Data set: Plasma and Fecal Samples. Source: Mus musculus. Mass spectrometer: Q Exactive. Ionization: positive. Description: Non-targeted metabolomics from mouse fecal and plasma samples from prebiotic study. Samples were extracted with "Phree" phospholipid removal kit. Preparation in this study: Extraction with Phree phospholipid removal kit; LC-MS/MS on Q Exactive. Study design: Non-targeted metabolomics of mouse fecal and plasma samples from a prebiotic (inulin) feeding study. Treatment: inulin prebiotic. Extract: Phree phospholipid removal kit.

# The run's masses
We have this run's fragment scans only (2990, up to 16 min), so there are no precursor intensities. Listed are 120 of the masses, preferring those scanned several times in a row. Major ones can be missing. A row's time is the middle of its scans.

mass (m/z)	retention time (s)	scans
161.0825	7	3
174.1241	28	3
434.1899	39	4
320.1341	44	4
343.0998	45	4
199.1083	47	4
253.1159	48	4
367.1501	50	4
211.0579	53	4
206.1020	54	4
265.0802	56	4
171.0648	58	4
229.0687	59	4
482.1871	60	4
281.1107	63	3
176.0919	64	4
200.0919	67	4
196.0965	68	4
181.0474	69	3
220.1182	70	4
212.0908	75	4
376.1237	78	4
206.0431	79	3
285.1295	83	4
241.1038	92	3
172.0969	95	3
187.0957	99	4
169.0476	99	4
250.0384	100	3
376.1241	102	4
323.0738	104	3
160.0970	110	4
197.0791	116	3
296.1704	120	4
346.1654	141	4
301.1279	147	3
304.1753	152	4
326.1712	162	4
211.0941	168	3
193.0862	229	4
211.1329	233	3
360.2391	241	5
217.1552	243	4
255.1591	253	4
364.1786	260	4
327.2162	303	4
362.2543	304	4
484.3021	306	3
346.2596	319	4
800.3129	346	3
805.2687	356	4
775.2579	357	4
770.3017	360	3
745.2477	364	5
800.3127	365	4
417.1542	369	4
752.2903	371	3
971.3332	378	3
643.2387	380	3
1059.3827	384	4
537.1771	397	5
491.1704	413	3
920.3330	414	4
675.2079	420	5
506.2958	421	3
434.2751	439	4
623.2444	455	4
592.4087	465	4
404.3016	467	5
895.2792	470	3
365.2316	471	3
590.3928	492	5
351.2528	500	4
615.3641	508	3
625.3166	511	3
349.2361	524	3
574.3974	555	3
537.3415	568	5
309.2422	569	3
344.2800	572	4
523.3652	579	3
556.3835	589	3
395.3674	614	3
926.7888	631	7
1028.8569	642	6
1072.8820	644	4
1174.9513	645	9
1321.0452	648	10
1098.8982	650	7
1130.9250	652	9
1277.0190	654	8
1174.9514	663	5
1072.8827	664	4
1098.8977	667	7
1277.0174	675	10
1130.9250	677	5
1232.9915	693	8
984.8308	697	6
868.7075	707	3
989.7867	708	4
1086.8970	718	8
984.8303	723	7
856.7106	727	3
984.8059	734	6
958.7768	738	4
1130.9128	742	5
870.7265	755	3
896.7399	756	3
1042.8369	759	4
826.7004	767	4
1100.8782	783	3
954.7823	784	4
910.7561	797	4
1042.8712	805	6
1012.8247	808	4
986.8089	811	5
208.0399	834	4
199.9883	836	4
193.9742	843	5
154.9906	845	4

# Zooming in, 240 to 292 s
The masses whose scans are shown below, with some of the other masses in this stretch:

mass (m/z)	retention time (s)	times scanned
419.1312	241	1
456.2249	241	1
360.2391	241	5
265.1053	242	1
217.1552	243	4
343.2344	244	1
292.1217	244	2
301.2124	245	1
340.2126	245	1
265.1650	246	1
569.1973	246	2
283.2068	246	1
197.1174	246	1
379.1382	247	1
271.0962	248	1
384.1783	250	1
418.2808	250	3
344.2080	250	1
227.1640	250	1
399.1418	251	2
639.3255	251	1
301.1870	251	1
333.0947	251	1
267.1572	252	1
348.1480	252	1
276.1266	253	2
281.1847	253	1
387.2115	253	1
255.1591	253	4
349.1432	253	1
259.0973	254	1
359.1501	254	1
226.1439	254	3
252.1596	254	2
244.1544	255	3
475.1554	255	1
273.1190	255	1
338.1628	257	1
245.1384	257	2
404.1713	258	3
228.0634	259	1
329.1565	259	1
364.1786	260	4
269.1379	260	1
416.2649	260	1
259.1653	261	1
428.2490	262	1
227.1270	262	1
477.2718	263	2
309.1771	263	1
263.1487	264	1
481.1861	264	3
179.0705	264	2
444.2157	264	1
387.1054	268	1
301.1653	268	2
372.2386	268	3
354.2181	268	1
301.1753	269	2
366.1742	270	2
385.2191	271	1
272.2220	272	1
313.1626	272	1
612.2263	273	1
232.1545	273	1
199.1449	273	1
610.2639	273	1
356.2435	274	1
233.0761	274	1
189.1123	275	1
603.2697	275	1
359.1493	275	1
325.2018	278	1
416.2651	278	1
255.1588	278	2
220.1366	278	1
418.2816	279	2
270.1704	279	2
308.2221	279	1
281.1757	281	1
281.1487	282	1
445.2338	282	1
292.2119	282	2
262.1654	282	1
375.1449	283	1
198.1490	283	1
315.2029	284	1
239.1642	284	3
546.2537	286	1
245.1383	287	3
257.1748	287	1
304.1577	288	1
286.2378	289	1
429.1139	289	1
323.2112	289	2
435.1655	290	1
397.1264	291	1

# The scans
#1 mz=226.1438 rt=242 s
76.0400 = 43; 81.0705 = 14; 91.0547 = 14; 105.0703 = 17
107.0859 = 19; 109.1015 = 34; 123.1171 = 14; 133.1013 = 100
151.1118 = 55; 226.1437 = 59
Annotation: Level 3: related to the [M+H-H2O]+ ion of 3-hydroxynonanoyl glycine, CCCCCCC(O)CC(=O)NCC(=O)O, with +C (+12.0000 Da). (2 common, 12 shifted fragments) Ion formula C12H20NO3+. The formula is firmer than the structure.
Peak assignments:
  76.0400: C2H6NO2+
  81.0705: C6H9+
  91.0547: C7H7+
  105.0703: C8H9+
  107.0859: C8H11+
  109.1015: C8H13+
  123.1171: C9H15+
  133.1013: C10H13+ (C2H7NO3 lost)
  151.1118: C10H15O+ (C2H5NO2 lost)
  226.1437: C12H20NO3+ (precursor)

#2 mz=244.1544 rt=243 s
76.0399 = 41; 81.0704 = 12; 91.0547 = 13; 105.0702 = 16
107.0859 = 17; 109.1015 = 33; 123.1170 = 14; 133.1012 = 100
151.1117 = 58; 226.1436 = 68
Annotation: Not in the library, but it fragments like 3-hydroxynonanoyl glycine (CCCCCCC(O)CC(=O)NCC(=O)O) offset by +12.0000 = +C. 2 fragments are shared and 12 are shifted. Likely C12H21NO4, observed as [M+H]+. The link is tentative.
Peak assignments:
  76.0399: C2H6NO2+
  81.0704: C6H9+
  91.0547: C7H7+
  105.0702: C8H9+
  107.0859: C8H11+
  109.1015: C8H13+
  123.1170: C9H15+
  133.1012: C10H13+
  151.1117: C10H15O+ (C2H7NO3 lost)
  226.1436: C12H20NO3+ (H2O lost)

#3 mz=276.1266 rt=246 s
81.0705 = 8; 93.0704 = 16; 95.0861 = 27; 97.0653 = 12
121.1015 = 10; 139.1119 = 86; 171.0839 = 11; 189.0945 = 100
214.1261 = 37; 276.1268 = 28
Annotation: The ion is C12H22NO4S+. Confidence 0.97. Class: Carboxylic acids and derivatives.
Peak assignments:
  81.0705: C6H9+
  93.0704: C7H9+
  95.0861: C7H11+
  97.0653: C6H9O+
  121.1015: C9H13+
  139.1119: C9H15O+
  171.0839: C9H15OS+
  189.0945: C9H17O2S+ (C3H5NO2 lost)
  214.1261: C11H20NOS+ (CH2O3 lost)
  276.1268: C12H22NO4S+ (precursor)

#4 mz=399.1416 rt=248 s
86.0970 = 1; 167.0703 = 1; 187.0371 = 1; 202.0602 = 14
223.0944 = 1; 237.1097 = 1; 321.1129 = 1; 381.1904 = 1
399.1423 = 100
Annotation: C20H24NaO7+; most likely C20H24O7 as [M+Na]+. No structure assigned. Confidence 0.96.
Candidates for C20H24O7 [M+Na]+, with the chance of each:
  0.20 COc1cc(C(O)C(CO)Oc2ccc(C=CCO)cc2OC)ccc1O
  0.80 not listed
Peak assignments:
  167.0703: C9H11O3+
  187.0371: C9H8NaO3+
  202.0602: C10H11NaO3+•
  223.0944: C10H16NaO4+
  237.1097: C11H18NaO4+
  321.1129: C20H17O4+
  399.1423: C20H24NaO7+ (precursor)

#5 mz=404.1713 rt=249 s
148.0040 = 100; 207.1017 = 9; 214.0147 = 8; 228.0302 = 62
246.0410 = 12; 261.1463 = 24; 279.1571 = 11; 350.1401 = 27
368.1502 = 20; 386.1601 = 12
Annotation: Formula candidates: C16H31NNaO7S+, score 0.66. If right, neutral C16H31NO7S, [M+Na]+. Assuming C16H31NNaO7S+: fragment formulas: 279.1571 C14H24NaO4+, 246.0410 C7H13NNaO5S+, 228.0302 C7H11NNaO4S+, 207.1017 C12H15O3+. Neutral losses: 2 H2O to 368.1502, 3 H2O to 350.1401.

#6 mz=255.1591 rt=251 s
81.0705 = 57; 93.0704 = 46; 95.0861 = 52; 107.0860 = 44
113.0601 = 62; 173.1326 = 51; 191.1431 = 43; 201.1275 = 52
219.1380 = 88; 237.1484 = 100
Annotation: The ion is C14H23O4+. Confidence 0.99.
Peak assignments:
  81.0705: C6H9+
  93.0704: C7H9+
  95.0861: C7H11+
  107.0860: C8H11+
  113.0601: C6H9O2+
  173.1326: C13H17+
  191.1431: C13H19O+ (CH2O2 + H2O lost)
  201.1275: C14H17O+ (3 H2O lost)
  219.1380: C14H19O2+ (2 H2O lost)
  237.1484: C14H21O3+ (H2O lost)

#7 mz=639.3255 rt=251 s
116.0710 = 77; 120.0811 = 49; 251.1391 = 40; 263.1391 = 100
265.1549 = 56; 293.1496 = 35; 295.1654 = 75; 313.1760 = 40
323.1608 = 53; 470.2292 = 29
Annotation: C30H47N4O11+; most likely C30H46N4O11 as [M+H]+. No structure assigned. Confidence 0.96. Class: Carboxylic acids and derivatives.
Candidates for C30H46N4O11 [M+H]+, with the chance of each:
  0.18 CC(C)CC(NC(=O)C(NCC(=O)C(O)C(O)C(O)CO)C(C)O)C(=O)NC(Cc1ccccc1)C(=O)N1CCCC1C(=O)O (in silico)
  0.82 not listed
Peak assignments:
  116.0710: C5H10NO2+
  120.0811: C8H10N+
  251.1391: C13H19N2O3+
  263.1391: C14H19N2O3+
  265.1549: C14H21N2O3+
  293.1496: C15H21N2O4+
  295.1654: C15H23N2O4+
  313.1760: C15H25N2O5+
  323.1608: C16H23N2O5+
  470.2292: C27H34O7+•

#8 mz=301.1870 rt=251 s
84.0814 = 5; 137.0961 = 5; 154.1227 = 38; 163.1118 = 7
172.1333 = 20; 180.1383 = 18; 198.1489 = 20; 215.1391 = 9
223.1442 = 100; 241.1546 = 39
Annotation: Formula candidates: C13H25N4O4+, score 0.42. Low-mass fragments fit 154.1227 C9H16NO+, 137.0961 C9H13O+, 84.0814 C5H10N+.

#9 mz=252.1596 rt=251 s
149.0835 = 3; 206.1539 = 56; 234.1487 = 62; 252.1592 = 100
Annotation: The ion is C14H22NO3+. Confidence 1.00.
Peak assignments:
  206.1539: C13H20NO+ (CH2O2 lost)
  234.1487: C14H20NO2+ (H2O lost)
  252.1592: C14H22NO3+ (precursor)

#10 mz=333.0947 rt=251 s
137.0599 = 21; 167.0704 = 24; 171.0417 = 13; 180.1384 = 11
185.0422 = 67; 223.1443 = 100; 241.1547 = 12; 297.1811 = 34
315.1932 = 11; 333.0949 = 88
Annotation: The ion is C15H18NaO7+.

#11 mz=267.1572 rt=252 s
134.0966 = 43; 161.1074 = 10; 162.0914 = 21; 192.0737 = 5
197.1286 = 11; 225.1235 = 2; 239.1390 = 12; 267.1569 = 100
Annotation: The ion is C13H24NaO4+. This ion alone may not settle the call.

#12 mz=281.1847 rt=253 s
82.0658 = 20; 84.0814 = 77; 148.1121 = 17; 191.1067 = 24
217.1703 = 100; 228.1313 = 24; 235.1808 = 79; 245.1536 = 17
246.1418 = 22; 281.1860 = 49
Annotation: Neutral losses: CH2O2 to 235.1808. Low-mass fragments fit 148.1121 C10H14N+, 84.0814 C5H10N+, 82.0658 C5H8N+. Often a marker: 84.0814 (lysine or pipecolate immonium); isomers are possible.

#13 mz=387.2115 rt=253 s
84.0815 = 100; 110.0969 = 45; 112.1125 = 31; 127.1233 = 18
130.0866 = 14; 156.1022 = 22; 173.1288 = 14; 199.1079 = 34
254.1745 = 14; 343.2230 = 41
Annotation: Neutral losses: CO2 to 343.2230. Low-mass fragments fit 173.1288 C8H17N2O2+, 156.1022 C8H14NO2+, 130.0866 C6H12NO2+, 127.1233 C7H15N2+, 112.1125 C7H14N+, 110.0969 C7H12N+, 84.0815 C5H10N+. Often a marker: 84.0815 (lysine or pipecolate immonium); isomers are possible.

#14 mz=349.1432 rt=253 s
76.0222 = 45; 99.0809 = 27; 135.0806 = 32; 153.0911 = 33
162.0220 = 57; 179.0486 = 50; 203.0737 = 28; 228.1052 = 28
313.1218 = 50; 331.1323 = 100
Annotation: C14H25N2O6S+; most likely C14H24N2O6S as [M+H]+. No structure assigned. Confidence 0.90. Class: Carboxylic acids and derivatives.
Candidates for C14H24N2O6S [M+H]+, with the chance of each:
  0.10 CCCCCC(=O)C(CC(=O)O)SCC(N)C(=O)NCC(=O)O (in silico)
  0.90 not listed
Peak assignments:
  76.0222: C2H6NS+
  99.0809: C6H11O+
  135.0806: C9H11O+
  153.0911: C9H13O2+
  162.0220: C5H8NO3S+
  203.0737: C9H15O3S+
  228.1052: C11H18NO2S+
  313.1218: C14H21N2O4S+ (2 H2O lost)
  331.1323: C14H23N2O5S+ (H2O lost)

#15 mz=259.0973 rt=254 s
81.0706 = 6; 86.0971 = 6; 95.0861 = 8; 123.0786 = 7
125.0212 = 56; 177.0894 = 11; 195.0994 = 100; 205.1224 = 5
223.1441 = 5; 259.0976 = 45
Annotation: C10H20NaO4S+; most likely C10H20O4S as [M+Na]+. No structure assigned. This ion alone may not settle the call. Confidence 0.83.
Peak assignments:
  81.0706: C6H9+
  95.0861: C7H11+
  123.0786: C6H12NaO+
  125.0212: C4H6NaO3+
  195.0994: C9H16NaO3+ (CH4OS lost)
  259.0976: C10H20NaO4S+ (precursor)

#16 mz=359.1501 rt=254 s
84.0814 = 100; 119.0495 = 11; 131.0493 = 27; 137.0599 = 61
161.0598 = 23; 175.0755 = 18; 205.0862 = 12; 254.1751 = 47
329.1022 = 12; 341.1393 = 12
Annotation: Neutral losses: H2O to 341.1393. Low-mass fragments fit 84.0814 C5H10N+. Often a marker: 84.0814 (lysine or pipecolate immonium); isomers are possible.

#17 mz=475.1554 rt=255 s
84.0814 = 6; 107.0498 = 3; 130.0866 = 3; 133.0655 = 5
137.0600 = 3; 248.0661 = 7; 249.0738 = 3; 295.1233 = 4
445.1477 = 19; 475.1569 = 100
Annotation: Low-mass fragments fit 130.0866 C6H12NO2+, 107.0498 C7H7O+, 84.0814 C5H10N+. Often a marker: 84.0814 (lysine or pipecolate immonium); isomers are possible.

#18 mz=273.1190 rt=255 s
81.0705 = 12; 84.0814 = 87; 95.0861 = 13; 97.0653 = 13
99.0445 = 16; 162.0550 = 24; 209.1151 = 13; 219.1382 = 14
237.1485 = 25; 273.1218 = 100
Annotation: Formula candidates: C10H17N4O5+, score 0.10. Low-mass fragments fit 84.0814 C5H10N+. Often a marker: 84.0814 (lysine or pipecolate immonium); isomers are possible.

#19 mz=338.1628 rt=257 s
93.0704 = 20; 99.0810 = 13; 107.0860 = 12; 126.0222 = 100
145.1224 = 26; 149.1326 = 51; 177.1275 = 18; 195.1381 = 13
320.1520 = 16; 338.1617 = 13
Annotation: C14H28NO6S+; most likely C14H27NO6S as [M+H]+. No structure assigned. Confidence 0.73.
Peak assignments:
  93.0704: C7H9+
  99.0810: C6H11O+
  107.0860: C8H11+
  126.0222: C2H8NO3S+
  145.1224: C8H17O2+
  149.1326: C11H17+
  177.1275: C12H17O+
  195.1381: C12H19O2+
  338.1617: C14H28NO6S+ (precursor)

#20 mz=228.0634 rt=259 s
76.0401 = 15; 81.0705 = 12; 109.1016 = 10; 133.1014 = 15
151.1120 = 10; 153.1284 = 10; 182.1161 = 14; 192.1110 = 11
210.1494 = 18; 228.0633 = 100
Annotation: Low-mass fragments fit 81.0705 C6H9+, 76.0401 C2H6NO2+.

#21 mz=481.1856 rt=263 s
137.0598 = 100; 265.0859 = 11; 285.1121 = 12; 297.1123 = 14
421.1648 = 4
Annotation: Tentative composition C27H29O8+. Confidence 0.86.
Peak assignments:
  137.0598: C8H9O2+
  265.0859: C17H13O3+
  285.1121: C17H17O4+
  297.1123: C18H17O4+
  421.1648: C25H25O6+ (C2H4O2 lost)

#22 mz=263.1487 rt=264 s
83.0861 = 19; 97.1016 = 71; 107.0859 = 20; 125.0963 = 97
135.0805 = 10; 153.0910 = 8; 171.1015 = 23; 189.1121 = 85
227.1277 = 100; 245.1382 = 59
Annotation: Probably MG 9:1;O2, C12H22O6, as [M+H]+. Confidence 0.77.
Peak assignments:
  83.0861: C6H11+
  97.1016: C7H13+
  107.0859: C8H11+
  125.0963: C8H13O+
  135.0805: C9H11O+
  153.0910: C9H13O2+
  171.1015: C9H15O3+ (C3H8O3 lost)
  189.1121: C9H17O4+ (C3H6O2 lost)
  227.1277: C12H19O4+ (2 H2O lost)
  245.1382: C12H21O5+ (H2O lost)

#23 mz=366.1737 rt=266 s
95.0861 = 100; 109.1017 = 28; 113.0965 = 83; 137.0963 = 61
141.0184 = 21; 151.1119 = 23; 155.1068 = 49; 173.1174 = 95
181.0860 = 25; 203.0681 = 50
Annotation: Formula candidates: C19H28NO4S+, score 0.62. If right, neutral C19H27NO4S, [M+H]+. Assuming C19H28NO4S+: fragment formulas: 181.0860 C10H13O3+, 173.1174 C9H17O3+, 155.1068 C9H15O2+, 151.1119 C10H15O+, 141.0184 C6H5O4+, 137.0963 C9H13O+, 113.0965 C7H13O+, 109.1017 C8H13+, 95.0861 C7H11+.

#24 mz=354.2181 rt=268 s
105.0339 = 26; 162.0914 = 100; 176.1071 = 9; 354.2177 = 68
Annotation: [M+H]+ of C21H27N3O2, probably N-[4-(3-benzamidopropylamino)butyl]benzamide, O=C(NCCCCNCCCNC(=O)c1ccccc1)c1ccccc1. Confidence 0.72. Class: Benzene and substituted derivatives.
Candidates for C21H27N3O2 [M+H]+, with the chance of each:
  0.72 N-[4-(3-benzamidopropylamino)butyl]benzamide, O=C(NCCCCNCCCNC(=O)c1ccccc1)c1ccccc1
  0.28 not listed
Peak assignments:
  105.0339: C7H5O+ benzoyl
  162.0914: C10H12NO+ (piece *CCCNC(=O)c1ccccc1)
  176.1071: C11H14NO+ (piece *CCCCNC(=O)c1ccccc1)
  354.2177: C21H28N3O2+ (precursor)

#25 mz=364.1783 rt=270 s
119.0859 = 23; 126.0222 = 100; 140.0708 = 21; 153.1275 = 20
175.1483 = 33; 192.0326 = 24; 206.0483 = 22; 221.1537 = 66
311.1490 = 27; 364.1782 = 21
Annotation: C16H30NO6S+; most likely C16H29NO6S as [M+H]+. No structure assigned. This scan alone may not settle the call. Confidence 0.77.
Candidates for C16H29NO6S [M+H]+, with the chance of each:
  0.11 CCCCCC(=O)CCC(=O)CCCCC(=O)NCCS(=O)(=O)O (in silico)
  0.89 not listed
Peak assignments:
  119.0859: C9H11+
  126.0222: C2H8NO3S+
  140.0708: C7H10NO2+
  153.1275: C10H17O+
  175.1483: C13H19+
  192.0326: C6H10NO4S+
  206.0483: C7H12NO4S+
  221.1537: C14H21O2+
  364.1782: C16H30NO6S+ (precursor)

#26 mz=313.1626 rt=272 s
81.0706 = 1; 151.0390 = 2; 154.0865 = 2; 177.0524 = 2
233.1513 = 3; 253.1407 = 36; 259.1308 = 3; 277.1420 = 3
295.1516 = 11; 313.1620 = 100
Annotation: Tentative composition C14H26NaO6+. Confidence 0.57.
Peak assignments:
  81.0706: C6H9+
  151.0390: C8H7O3+
  233.1513: C13H22NaO2+ (CH4O4 lost)
  253.1407: C12H22NaO4+ (C2H4O2 lost)
  295.1516: C14H24NaO5+ (H2O lost)
  313.1620: C14H26NaO6+ (precursor)

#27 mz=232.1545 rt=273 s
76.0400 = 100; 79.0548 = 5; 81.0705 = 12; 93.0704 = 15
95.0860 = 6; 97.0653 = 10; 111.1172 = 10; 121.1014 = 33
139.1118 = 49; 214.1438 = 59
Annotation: The ion is C11H22NO4+. Confidence 1.00. Class: Carboxylic acids and derivatives.
Peak assignments:
  76.0400: C2H6NO2+
  79.0548: C6H7+
  81.0705: C6H9+
  93.0704: C7H9+
  95.0860: C7H11+
  97.0653: C6H9O+
  111.1172: C8H15+
  121.1014: C9H13+
  139.1118: C9H15O+ (C2H7NO3 lost)
  214.1438: C11H20NO3+ (H2O lost)

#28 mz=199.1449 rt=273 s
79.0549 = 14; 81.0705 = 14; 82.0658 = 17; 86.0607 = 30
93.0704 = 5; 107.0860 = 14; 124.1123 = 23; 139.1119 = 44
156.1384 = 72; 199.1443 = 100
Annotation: C10H19N2O2+; most likely C10H18N2O2 as [M+H]+. No structure assigned. Confidence 0.79.
Peak assignments:
  79.0549: C6H7+
  81.0705: C6H9+
  82.0658: C5H8N+
  86.0607: C4H8NO+
  93.0704: C7H9+
  107.0860: C8H11+ (C2H8N2O2 lost)
  124.1123: C8H14N+ (C2H5NO2 lost)
  139.1119: C9H15O+ (CH4N2O lost)
  156.1384: C9H18NO+ (HNCO lost)
  199.1443: C10H19N2O2+ (precursor)

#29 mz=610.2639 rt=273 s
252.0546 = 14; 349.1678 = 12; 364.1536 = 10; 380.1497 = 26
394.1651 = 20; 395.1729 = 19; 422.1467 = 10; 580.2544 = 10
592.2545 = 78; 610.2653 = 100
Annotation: Neutral losses: H2O to 592.2545, CH2O to 580.2544.

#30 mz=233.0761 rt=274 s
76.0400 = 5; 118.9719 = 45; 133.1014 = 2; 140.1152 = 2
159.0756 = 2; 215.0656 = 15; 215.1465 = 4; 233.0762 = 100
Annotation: Neutral losses: H2O to 215.0656. Low-mass fragments fit 133.1014 C10H13+, 76.0400 C2H6NO2+.

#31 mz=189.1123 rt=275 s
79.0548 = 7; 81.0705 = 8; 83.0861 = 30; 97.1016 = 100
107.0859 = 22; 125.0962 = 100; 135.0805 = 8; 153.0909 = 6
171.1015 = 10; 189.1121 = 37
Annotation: [M+H]+, C9H16O4, C(CCCCC(=O)O)CCC(=O)O, Azelaic acid [level 2] Stereochemistry is not determined. Class: Lipids and lipid-like molecules / Fatty Acyls.
Peak assignments:
  79.0548: C6H7+
  81.0705: C6H9+
  83.0861: C6H11+
  97.1016: C7H13+ (C2H4O4 lost)
  107.0859: C8H11+
  125.0962: C8H13O+ (CH2O2 + H2O lost)
  135.0805: C9H11O+ (3 H2O lost)
  153.0909: C9H13O2+ (2 H2O lost)
  171.1015: C9H15O3+ (H2O lost)
  189.1121: C9H17O4+ (precursor)

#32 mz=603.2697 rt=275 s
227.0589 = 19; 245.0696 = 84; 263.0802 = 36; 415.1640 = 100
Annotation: Formula candidates: C34H39N2O8+, score 0.12.

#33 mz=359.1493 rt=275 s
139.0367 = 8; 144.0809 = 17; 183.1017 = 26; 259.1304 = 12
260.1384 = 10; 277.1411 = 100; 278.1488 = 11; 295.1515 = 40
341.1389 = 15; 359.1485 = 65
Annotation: Neutral losses: H2O to 341.1389. Low-mass fragments fit 144.0809 C10H10N+.

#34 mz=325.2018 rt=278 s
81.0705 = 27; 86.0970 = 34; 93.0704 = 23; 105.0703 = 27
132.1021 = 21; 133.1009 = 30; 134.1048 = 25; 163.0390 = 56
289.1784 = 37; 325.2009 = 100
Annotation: Low-mass fragments fit 133.1009 C10H13+, 132.1021 C6H14NO2+, 105.0703 C8H9+, 93.0704 C7H9+, 86.0970 C5H12N+, 81.0705 C6H9+. Often a marker: 86.0970 (leucine or isoleucine immonium); isomers are possible.

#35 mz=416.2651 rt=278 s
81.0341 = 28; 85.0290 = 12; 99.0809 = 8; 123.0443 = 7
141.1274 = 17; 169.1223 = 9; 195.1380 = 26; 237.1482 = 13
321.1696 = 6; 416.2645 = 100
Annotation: C21H38NO7+ fits the precursor's mass; [M+H]+ of C21H37NO7. Structure not assigned.
Peak assignments:
  81.0341: C5H5O+
  85.0290: C4H5O2+
  99.0809: C6H11O+
  123.0443: C7H7O2+
  141.1274: C9H17O+
  169.1223: C10H17O2+
  195.1380: C12H19O2+
  237.1482: C14H21O3+
  321.1696: C18H25O5+
  416.2645: C21H38NO7+ (precursor)

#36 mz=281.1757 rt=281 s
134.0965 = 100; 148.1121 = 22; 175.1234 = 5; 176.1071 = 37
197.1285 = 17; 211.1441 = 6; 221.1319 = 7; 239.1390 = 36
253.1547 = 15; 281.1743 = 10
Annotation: Low-mass fragments fit 148.1121 C10H14N+, 134.0965 C9H12N+.

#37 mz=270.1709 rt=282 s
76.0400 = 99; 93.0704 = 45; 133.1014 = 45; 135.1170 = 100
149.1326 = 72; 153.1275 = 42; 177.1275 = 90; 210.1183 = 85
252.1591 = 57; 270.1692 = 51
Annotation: The ion is C14H24NO4+. Confidence 1.00. Class: Carboxylic acids and derivatives.
Candidates for C14H23NO4 [M+H]+, with the chance of each:
  0.12 CCCCCC1C(=O)CCC1CC(=O)NCC(=O)O (in silico)
  0.88 not listed
Peak assignments:
  76.0400: C2H6NO2+
  93.0704: C7H9+
  133.1014: C10H13+
  135.1170: C10H15+
  149.1326: C11H17+
  153.1275: C10H17O+
  177.1275: C12H17O+ (C2H7NO3 lost)
  252.1591: C14H22NO3+ (H2O lost)
  270.1692: C14H24NO4+ (precursor)

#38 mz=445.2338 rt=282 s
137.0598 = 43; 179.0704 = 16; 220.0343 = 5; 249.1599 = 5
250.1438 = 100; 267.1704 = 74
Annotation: [M+H]+ of C24H32N2O6; best candidate, uncertain: JBIR-94, COc1cc(CCC(=O)NCCCCNC(=O)CCc2ccc(O)c(OC)c2)ccc1O. Confidence 0.67. Class: Phenols.
Candidates for C24H32N2O6 [M+H]+, with the chance of each:
  0.67 JBIR-94, COc1cc(CCC(=O)NCCCCNC(=O)CCc2ccc(O)c(OC)c2)ccc1O
  0.33 not listed
Peak assignments:
  137.0598: C8H9O2+
  179.0704: C10H11O3+
  249.1599: C14H21N2O2+
  250.1438: C14H20NO3+
  267.1704: C14H23N2O3+

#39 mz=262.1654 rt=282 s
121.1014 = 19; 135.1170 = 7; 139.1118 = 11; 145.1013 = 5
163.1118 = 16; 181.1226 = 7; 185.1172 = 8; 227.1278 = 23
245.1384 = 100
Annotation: The ion is C12H24NO5+. Confidence 1.00.
Peak assignments:
  121.1014: C9H13+
  135.1170: C10H15+
  139.1118: C9H15O+
  145.1013: C11H13+
  163.1118: C11H15O+
  181.1226: C11H17O2+
  185.1172: C10H17O3+ (C2H7NO2 lost)
  227.1278: C12H19O4+ (H2O + NH3 lost)
  245.1384: C12H21O5+ (NH3 lost)

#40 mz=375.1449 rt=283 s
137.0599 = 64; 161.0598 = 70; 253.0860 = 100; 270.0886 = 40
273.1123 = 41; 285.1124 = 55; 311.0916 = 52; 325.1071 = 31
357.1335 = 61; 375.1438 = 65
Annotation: Tentatively COc1cc(C2Oc3c(OC)cc(C(=O)CCO)cc3C2CO)ccc1O or a related isomer (C20H22O7, [M+H]+). Confidence 0.50.
Candidates for C20H22O7 [M+H]+, with the chance of each:
  0.36 COc1cc(C2Oc3c(OC)cc(C(=O)CCO)cc3C2CO)ccc1O
  0.64 not listed
Peak assignments:
  137.0599: C8H9O2+
  161.0598: C10H9O2+
  253.0860: C16H13O3+
  270.0886: C16H14O4+•
  273.1123: C16H17O4+
  285.1124: C17H17O4+ (C3H6O3 lost)
  311.0916: C18H15O5+
  325.1071: C19H17O5+
  357.1335: C20H21O6+ (H2O lost)
  375.1438: C20H23O7+ (precursor)

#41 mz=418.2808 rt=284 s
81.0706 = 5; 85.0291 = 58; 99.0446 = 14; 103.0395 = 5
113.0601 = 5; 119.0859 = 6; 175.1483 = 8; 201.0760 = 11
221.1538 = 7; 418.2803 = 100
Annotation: Tentative composition C21H40NO7+. This scan alone may not settle the call. Confidence 0.72.
Peak assignments:
  81.0706: C6H9+
  85.0291: C4H5O2+
  99.0446: C5H7O2+
  103.0395: C4H7O3+
  113.0601: C6H9O2+
  119.0859: C9H11+
  175.1483: C13H19+
  201.0760: C9H13O5+
  221.1538: C14H21O2+
  418.2803: C21H40NO7+ (precursor)

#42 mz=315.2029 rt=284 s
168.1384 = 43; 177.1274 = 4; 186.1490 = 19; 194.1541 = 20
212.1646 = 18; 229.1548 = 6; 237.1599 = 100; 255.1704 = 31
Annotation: Formula candidates: C14H27N4O4+, score 0.50. Low-mass fragments fit 168.1384 C10H18NO+.

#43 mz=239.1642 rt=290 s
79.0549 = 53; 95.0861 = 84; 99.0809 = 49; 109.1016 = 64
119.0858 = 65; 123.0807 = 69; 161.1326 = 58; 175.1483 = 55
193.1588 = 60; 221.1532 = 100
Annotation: The ion is C14H23O3+. Confidence 1.00.
Peak assignments:
  79.0549: C6H7+
  95.0861: C7H11+
  99.0809: C6H11O+
  109.1016: C8H13+
  119.0858: C9H11+
  123.0807: C8H11O+
  161.1326: C12H17+ (C2H6O3 lost)
  175.1483: C13H19+ (CH2O2 + H2O lost)
  193.1588: C13H21O+ (CH2O2 lost)
  221.1532: C14H21O2+ (H2O lost)

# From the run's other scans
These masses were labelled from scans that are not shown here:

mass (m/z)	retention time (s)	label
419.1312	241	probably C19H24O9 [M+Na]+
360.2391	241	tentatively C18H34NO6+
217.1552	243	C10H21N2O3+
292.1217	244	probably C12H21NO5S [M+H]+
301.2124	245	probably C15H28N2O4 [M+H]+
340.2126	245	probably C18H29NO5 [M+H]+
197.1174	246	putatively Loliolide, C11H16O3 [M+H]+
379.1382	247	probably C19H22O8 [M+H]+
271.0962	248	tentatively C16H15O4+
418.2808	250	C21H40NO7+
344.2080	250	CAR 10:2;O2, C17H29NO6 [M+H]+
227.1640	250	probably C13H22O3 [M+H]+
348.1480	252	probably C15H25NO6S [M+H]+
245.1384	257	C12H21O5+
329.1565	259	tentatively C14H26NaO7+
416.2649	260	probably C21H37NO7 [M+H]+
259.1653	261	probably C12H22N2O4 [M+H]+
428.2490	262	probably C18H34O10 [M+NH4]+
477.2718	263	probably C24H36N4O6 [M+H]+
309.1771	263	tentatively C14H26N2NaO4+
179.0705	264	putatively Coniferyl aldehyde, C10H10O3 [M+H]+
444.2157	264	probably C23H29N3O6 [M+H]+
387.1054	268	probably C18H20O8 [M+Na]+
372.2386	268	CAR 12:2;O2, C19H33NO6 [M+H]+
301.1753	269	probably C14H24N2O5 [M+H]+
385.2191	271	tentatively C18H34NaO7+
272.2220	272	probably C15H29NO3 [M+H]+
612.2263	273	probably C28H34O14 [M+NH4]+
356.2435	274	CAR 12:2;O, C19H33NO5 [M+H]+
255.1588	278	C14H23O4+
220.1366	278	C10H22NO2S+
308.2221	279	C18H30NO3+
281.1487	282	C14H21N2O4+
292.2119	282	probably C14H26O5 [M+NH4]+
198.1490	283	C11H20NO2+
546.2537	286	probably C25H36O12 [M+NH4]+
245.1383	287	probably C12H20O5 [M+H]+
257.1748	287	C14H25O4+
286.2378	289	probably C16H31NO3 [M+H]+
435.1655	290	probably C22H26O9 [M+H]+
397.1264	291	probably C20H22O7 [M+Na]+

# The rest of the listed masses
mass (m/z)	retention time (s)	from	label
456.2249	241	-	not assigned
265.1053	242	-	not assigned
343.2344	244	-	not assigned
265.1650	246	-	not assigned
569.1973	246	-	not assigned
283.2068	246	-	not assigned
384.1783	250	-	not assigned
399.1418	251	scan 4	probably C20H24O7 [M+Na]+
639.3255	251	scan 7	probably C30H46N4O11 [M+H]+
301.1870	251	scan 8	not assigned
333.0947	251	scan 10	probably C15H18NaO7+
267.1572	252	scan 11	probably C13H24NaO4+
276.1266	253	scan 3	C12H22NO4S+
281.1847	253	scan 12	not assigned
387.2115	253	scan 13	not assigned
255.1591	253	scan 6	C14H23O4+
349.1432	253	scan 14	probably C14H24N2O6S [M+H]+
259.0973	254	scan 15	probably C10H20O4S [M+Na]+
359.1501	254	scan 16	not assigned
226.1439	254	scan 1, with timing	probably [M+H-H2O]+ of the molecule that gives 244.1544 (C12H21NO4)
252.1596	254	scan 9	C14H22NO3+
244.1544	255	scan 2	probably C12H21NO4 [M+H]+
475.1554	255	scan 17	not assigned
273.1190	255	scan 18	not assigned
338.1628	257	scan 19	probably C14H27NO6S [M+H]+
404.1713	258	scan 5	not assigned
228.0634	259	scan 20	not assigned
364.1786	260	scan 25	probably C16H29NO6S [M+H]+
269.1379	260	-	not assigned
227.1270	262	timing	probably [M+H-2H2O]+ of the molecule that gives 263.1487 (likely MG 9:1;O2)
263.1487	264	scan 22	likely MG 9:1;O2, C12H22O6 [M+H]+
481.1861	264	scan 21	tentatively C27H29O8+
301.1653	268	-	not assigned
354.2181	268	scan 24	likely N-[4-(3-benzamidopropylamino)butyl]benzamide, C21H27N3O2 [M+H]+
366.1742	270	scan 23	not assigned
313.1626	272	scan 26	tentatively C14H26NaO6+
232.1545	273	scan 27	C11H22NO4+
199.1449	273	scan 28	probably C10H18N2O2 [M+H]+
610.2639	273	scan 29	not assigned
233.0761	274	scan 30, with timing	probably [M+2Na-H]+ of the molecule that gives 189.1123 (putatively Azelaic acid)
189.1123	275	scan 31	putatively Azelaic acid, C9H16O4 [M+H]+
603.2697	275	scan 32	not assigned
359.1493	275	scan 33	not assigned
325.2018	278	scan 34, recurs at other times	not assigned (perhaps background, or a peak's tail)
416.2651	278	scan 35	probably C21H37NO7 [M+H]+
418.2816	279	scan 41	tentatively C21H40NO7+
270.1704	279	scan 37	C14H24NO4+
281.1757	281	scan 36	not assigned
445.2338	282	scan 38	tentatively JBIR-94, C24H32N2O6 [M+H]+
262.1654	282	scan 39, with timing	probably [M+NH4]+ of the molecule that gives 245.1383 (C12H20O5)
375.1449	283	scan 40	tentatively COc1cc(C2Oc3c(OC)cc(C(=O)CCO)cc3C2CO)ccc1O or an isomer, C20H22O7 [M+H]+
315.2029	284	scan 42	not assigned
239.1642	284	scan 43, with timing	probably [M+H-2H2O]+ of the molecule that gives 292.2119 (C14H26O5)
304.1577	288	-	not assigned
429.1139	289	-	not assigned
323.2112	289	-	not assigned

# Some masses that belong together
- At 255 s, 2 masses probably come from one molecule, C12H21NO4: 244.1544 [M+H]+ and 226.1439 [M+H-H2O]+.
- At 264 s, 2 masses probably come from one molecule, likely MG 9:1;O2 (C12H22O6): 263.1487 [M+H]+ and 227.1270 [M+H-2H2O]+.
- At 275 s, 2 masses probably come from one molecule, putatively Azelaic acid (C9H16O4): 189.1123 [M+H]+ and 233.0761 [M+2Na-H]+.
- At 282 s, 2 masses probably come from one molecule, C14H26O5: 292.2119 [M+NH4]+ and 239.1642 [M+H-2H2O]+.
- At 287 s, 2 masses probably come from one molecule, C12H20O5: 245.1383 [M+H]+ and 262.1654 [M+NH4]+.